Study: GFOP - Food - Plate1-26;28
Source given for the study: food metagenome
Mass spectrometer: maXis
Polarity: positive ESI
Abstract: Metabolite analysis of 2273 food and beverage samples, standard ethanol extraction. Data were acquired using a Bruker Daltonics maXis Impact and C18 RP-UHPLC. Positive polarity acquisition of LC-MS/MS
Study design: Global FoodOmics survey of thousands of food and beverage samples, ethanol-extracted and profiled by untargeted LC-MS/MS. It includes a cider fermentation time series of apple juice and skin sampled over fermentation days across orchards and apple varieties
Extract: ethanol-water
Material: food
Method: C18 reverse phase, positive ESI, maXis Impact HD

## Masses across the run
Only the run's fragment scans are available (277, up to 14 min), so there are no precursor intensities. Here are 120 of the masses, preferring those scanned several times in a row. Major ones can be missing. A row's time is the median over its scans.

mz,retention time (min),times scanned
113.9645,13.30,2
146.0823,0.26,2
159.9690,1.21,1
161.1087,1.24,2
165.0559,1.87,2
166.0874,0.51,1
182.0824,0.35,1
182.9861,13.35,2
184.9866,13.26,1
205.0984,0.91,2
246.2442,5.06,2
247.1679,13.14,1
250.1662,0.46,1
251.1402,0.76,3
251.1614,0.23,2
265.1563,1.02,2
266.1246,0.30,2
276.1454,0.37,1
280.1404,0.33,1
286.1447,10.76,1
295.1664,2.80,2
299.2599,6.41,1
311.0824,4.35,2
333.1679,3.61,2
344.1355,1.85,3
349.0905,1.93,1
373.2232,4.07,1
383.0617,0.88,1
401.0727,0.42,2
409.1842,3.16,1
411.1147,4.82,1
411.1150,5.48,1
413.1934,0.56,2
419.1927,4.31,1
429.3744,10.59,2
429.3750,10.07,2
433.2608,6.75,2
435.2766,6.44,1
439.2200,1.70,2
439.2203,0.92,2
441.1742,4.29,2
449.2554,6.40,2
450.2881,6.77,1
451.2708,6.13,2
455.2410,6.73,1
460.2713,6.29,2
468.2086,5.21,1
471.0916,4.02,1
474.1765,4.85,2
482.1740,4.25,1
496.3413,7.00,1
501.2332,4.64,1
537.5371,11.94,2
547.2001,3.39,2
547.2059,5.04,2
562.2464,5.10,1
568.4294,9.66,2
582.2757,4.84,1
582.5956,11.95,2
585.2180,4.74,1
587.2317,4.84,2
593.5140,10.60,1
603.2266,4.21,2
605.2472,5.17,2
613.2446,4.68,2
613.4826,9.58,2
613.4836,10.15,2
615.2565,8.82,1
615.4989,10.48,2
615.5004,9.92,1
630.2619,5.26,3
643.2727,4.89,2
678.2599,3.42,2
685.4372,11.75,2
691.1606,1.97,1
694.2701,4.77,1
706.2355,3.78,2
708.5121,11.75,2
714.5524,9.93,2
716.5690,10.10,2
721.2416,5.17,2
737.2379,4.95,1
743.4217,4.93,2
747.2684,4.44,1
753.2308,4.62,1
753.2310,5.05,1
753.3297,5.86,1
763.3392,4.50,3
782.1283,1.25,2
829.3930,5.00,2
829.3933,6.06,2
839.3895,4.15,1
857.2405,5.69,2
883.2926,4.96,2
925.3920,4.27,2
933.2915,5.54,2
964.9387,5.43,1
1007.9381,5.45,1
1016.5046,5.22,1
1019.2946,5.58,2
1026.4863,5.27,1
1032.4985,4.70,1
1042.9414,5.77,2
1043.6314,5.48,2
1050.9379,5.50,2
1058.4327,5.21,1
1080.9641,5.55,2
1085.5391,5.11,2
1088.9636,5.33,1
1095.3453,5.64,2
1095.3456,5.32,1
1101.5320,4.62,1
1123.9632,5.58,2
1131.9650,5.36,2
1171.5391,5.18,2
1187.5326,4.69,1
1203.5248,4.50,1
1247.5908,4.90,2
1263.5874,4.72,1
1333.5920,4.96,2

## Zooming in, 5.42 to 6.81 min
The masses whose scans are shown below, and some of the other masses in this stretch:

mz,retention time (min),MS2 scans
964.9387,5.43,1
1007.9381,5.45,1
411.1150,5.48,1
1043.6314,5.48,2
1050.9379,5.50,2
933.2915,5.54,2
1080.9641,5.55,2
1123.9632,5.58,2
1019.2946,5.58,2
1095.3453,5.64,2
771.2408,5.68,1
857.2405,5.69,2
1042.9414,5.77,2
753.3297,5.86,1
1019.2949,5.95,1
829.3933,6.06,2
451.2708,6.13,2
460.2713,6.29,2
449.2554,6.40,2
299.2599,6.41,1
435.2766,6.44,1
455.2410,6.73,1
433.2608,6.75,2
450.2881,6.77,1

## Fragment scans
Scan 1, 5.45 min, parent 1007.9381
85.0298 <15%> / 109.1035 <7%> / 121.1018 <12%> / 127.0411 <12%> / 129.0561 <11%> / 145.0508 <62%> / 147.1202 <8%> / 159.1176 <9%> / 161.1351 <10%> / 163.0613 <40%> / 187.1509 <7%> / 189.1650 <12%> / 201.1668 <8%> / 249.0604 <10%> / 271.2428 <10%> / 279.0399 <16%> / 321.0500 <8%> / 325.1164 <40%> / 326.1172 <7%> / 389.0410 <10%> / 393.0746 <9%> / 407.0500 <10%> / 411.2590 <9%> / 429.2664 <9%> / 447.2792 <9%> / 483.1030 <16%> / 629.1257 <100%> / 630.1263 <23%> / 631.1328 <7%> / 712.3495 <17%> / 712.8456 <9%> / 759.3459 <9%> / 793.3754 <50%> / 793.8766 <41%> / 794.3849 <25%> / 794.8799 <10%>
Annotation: Fragments with one fitting formula: 159.1176 C12H15+, 129.0561 C6H9O3+, 121.1018 C9H13+, 85.0298 C4H5O2+. No confident formula. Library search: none.

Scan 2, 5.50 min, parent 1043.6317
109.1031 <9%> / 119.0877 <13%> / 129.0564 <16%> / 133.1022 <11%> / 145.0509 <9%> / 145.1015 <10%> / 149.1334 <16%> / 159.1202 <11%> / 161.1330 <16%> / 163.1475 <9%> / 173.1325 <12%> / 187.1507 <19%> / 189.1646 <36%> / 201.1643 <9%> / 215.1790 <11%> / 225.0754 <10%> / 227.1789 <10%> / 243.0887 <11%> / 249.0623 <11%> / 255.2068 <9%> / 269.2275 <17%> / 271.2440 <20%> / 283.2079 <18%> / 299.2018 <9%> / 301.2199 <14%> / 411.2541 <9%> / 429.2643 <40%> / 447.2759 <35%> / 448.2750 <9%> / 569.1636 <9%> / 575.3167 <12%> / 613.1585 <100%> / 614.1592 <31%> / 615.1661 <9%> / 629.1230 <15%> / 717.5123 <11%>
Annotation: Fragments with one fitting formula: 161.1330 C12H17+, 149.1334 C11H17+, 133.1022 C10H13+, 129.0564 C6H9O3+, 109.1031 C8H13+. No confident formula. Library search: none.

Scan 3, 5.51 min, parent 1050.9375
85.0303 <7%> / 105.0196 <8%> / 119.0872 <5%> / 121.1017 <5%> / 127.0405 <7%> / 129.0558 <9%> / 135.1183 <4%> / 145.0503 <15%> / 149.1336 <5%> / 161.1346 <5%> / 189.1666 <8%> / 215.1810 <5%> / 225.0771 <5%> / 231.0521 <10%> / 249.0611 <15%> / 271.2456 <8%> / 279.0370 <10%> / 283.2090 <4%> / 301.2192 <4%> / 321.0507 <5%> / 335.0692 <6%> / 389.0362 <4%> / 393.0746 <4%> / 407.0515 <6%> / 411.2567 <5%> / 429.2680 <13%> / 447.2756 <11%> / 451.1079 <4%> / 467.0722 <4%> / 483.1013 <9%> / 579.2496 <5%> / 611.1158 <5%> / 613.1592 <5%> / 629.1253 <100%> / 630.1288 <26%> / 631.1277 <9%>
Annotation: Fragments with one fitting formula: 127.0405 C6H7O3+, 105.0196 C3H5O4+. No confident formula. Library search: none.

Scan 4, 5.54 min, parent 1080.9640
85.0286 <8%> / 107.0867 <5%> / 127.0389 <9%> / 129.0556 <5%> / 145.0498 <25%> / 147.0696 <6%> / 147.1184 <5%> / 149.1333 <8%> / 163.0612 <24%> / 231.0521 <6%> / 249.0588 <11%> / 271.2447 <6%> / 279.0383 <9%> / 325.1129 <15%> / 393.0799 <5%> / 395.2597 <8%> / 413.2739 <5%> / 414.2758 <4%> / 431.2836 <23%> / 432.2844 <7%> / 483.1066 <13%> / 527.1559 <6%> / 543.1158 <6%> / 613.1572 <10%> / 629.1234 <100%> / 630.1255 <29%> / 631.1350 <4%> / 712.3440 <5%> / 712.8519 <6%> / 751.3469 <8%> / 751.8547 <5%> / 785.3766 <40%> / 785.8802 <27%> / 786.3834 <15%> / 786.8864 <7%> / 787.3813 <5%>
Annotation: Fragments with one fitting formula: 149.1333 C11H17+, 85.0286 C4H5O2+. No confident formula. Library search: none.

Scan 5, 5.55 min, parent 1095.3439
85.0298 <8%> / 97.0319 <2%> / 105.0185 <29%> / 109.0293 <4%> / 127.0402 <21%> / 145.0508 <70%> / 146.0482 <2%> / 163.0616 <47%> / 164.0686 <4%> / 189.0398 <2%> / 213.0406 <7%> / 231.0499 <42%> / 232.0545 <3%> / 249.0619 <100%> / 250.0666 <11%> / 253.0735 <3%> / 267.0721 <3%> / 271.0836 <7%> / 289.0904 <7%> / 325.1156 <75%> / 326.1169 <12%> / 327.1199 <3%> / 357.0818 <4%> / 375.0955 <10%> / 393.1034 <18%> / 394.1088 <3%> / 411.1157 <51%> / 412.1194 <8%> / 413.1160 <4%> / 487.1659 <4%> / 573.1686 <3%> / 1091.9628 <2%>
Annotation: Fragments with one fitting formula: 105.0185 C3H5O4+, 85.0298 C4H5O2+. No confident formula. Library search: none.

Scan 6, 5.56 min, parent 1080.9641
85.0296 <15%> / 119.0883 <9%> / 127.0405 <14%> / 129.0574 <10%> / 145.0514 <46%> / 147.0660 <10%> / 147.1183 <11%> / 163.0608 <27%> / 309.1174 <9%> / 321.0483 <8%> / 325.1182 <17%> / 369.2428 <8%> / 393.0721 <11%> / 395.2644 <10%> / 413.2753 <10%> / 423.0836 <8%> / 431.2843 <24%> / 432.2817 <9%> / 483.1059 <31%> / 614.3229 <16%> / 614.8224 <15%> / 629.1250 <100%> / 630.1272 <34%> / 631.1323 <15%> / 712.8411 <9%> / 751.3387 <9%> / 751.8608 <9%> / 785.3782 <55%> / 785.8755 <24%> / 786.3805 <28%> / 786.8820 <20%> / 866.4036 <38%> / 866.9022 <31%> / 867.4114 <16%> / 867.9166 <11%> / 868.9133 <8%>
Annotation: Fragments with one fitting formula: 147.1183 C11H15+, 127.0405 C6H7O3+, 85.0296 C4H5O2+. No confident formula. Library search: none.

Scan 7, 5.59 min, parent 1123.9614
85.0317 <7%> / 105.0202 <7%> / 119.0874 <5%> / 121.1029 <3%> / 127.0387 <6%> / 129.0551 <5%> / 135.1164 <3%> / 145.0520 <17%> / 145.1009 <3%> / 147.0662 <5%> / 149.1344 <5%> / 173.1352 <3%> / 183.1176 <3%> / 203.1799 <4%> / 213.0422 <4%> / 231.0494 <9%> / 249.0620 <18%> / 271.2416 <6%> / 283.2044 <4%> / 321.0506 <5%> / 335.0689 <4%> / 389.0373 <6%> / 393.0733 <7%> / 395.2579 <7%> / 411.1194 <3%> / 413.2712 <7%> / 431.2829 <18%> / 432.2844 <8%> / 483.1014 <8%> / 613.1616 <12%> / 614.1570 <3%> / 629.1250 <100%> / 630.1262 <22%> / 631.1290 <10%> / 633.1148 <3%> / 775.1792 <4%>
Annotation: Fragments with one fitting formula: 149.1344 C11H17+, 119.0874 C9H11+. No confident formula. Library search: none.

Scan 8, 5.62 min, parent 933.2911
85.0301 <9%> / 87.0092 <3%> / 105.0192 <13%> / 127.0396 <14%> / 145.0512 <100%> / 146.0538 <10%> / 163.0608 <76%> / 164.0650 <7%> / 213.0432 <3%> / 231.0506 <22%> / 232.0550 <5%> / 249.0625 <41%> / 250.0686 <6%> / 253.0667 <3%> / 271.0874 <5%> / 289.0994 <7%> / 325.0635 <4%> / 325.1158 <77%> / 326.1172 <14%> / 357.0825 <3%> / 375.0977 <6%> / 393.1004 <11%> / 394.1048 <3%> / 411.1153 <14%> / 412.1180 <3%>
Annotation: Fragments with one fitting formula: 105.0192 C3H5O4+, 85.0301 C4H5O2+. No confident formula. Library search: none.

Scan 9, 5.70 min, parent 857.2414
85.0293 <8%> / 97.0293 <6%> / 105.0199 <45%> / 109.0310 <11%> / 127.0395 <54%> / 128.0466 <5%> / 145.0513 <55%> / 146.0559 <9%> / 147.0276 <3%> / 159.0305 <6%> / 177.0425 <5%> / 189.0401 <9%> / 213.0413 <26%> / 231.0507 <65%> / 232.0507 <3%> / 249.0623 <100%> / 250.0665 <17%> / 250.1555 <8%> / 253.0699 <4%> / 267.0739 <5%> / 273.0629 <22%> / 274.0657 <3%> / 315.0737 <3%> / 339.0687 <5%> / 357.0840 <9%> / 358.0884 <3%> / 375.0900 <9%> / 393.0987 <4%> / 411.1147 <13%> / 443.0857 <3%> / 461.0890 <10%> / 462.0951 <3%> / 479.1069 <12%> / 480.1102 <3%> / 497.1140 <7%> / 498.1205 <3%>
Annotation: Fragments with one fitting formula: 105.0199 C3H5O4+, 85.0293 C4H5O2+. No confident formula. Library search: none.

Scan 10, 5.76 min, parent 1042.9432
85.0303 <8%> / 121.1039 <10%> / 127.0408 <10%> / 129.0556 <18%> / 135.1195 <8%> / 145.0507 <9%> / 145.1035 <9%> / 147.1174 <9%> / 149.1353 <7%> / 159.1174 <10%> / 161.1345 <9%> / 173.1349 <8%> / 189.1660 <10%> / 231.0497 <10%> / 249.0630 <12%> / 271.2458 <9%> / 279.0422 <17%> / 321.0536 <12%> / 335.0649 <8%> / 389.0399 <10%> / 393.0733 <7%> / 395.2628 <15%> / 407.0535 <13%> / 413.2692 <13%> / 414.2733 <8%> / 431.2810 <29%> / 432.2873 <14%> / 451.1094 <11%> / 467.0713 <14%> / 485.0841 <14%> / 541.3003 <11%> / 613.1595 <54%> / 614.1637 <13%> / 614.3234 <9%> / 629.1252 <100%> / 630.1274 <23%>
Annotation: Fragments with one fitting formula: 173.1349 C13H17+, 161.1345 C12H17+, 159.1174 C12H15+, 147.1174 C11H15+, 127.0408 C6H7O3+. No confident formula. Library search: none.

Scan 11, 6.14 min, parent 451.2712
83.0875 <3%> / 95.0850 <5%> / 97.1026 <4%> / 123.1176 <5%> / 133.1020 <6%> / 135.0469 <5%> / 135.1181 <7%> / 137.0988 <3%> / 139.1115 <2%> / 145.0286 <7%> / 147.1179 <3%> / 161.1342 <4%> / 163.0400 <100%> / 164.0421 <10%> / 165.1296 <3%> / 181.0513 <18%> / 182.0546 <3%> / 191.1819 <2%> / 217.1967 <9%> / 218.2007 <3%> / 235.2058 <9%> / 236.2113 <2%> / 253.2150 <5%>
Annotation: C25H39O7+; most likely C25H38O7 as [M+H]+. No structure assigned. Estimated probability 0.96.
Ranked candidates for C25H38O7 [M+H]+:
O=C(O)CCCCCCCCC(CCCCCCO)OC(=O)C=Cc1ccc(O)c(O)c1 (in silico), p=11%
none of these, p=89%
Annotated peaks:
m/z 97.1026 C7H13+
m/z 123.1176 C9H15+
m/z 133.1020 C10H13+
m/z 135.1181 C10H15+
m/z 145.0286 C9H5O2+
m/z 163.0400 C9H7O3+
m/z 181.0513 C9H9O4+
m/z 217.1967 C16H25+

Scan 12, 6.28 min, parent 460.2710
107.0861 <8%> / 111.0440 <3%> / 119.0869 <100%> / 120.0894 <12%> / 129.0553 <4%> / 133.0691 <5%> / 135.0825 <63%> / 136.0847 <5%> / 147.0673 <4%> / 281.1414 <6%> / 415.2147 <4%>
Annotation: Best ion formula, uncertain: C26H38NO6+. This scan alone may not settle the call. Estimated probability 0.69.
Annotated peaks:
m/z 107.0861 C8H11+
m/z 119.0869 C9H11+
m/z 129.0553 C6H9O3+
m/z 135.0825 C9H11O+
m/z 281.1414 C15H21O5+ (loss of C11H17NO)
m/z 415.2147 C24H31O6+ (loss of C2H7N)

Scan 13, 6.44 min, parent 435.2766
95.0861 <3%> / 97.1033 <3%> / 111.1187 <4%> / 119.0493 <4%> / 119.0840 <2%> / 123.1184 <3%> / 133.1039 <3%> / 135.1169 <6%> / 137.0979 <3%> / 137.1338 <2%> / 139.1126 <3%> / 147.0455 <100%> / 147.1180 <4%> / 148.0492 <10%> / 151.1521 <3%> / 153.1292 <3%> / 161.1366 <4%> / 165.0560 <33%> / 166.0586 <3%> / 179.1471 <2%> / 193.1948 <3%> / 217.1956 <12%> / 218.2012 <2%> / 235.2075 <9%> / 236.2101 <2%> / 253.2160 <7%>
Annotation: C25H39O6+; most likely C25H38O6 as [M+H]+. No structure assigned. Estimated probability 0.99.
Annotated peaks:
m/z 111.1187 C8H15+
m/z 135.1169 C10H15+
m/z 147.0455 C9H7O2+
m/z 165.0560 C9H9O3+
m/z 217.1956 C16H25+
m/z 235.2075 C16H27O+

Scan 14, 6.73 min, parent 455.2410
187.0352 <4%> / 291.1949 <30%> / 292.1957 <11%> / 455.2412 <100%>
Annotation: C25H36NaO6+; most likely C25H36O6 as [M+Na]+. No structure assigned. Estimated probability 0.86.
Annotated peaks:
m/z 291.1949 C16H28NaO3+ (loss of C9H8O3)
m/z 455.2412 C25H36NaO6+ (precursor)

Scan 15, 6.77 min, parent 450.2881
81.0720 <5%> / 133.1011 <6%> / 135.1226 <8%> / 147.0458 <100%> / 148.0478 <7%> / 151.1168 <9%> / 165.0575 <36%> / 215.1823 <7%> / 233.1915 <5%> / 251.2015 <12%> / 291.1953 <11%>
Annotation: Elutes with scan 14, and together they fit one molecule, C25H36O6, as [M+Na]+ there and [M+NH4]+ here. So this ion is probably C25H40NO6+.
Annotated peaks:
m/z 133.1011 C10H13+
m/z 147.0458 C9H7O2+
m/z 165.0575 C12H7N+•
m/z 215.1823 C16H23+
m/z 233.1915 C16H25O+
m/z 251.2015 C16H27O2+ (loss of C9H13NO4)

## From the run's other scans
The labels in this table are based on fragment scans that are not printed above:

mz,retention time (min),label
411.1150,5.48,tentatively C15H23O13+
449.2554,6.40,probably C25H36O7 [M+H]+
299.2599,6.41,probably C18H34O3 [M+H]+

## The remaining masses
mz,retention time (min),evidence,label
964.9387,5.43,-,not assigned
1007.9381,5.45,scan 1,not assigned
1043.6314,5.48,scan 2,not assigned
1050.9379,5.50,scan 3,not assigned
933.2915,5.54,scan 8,not assigned
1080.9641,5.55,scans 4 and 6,not assigned
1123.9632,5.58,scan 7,not assigned
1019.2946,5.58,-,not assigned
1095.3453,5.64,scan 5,not assigned
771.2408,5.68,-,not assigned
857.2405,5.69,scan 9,not assigned
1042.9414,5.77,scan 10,not assigned
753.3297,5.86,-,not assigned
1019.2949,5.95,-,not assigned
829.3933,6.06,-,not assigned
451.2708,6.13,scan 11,probably C25H38O7 [M+H]+
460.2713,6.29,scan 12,tentatively C26H38NO6+
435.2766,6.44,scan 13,probably C25H38O6 [M+H]+
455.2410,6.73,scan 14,probably C25H36O6 [M+Na]+
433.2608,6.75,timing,probably [M+H]+ of the molecule that gives 455.2410 (C25H36O6)
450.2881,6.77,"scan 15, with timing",probably [M+NH4]+ of the molecule that gives 455.2410 (C25H36O6)

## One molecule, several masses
- At 6.73 min, 3 masses probably come from one molecule, C25H36O6: 455.2410 [M+Na]+, 433.2608 [M+H]+ and 450.2881 [M+NH4]+.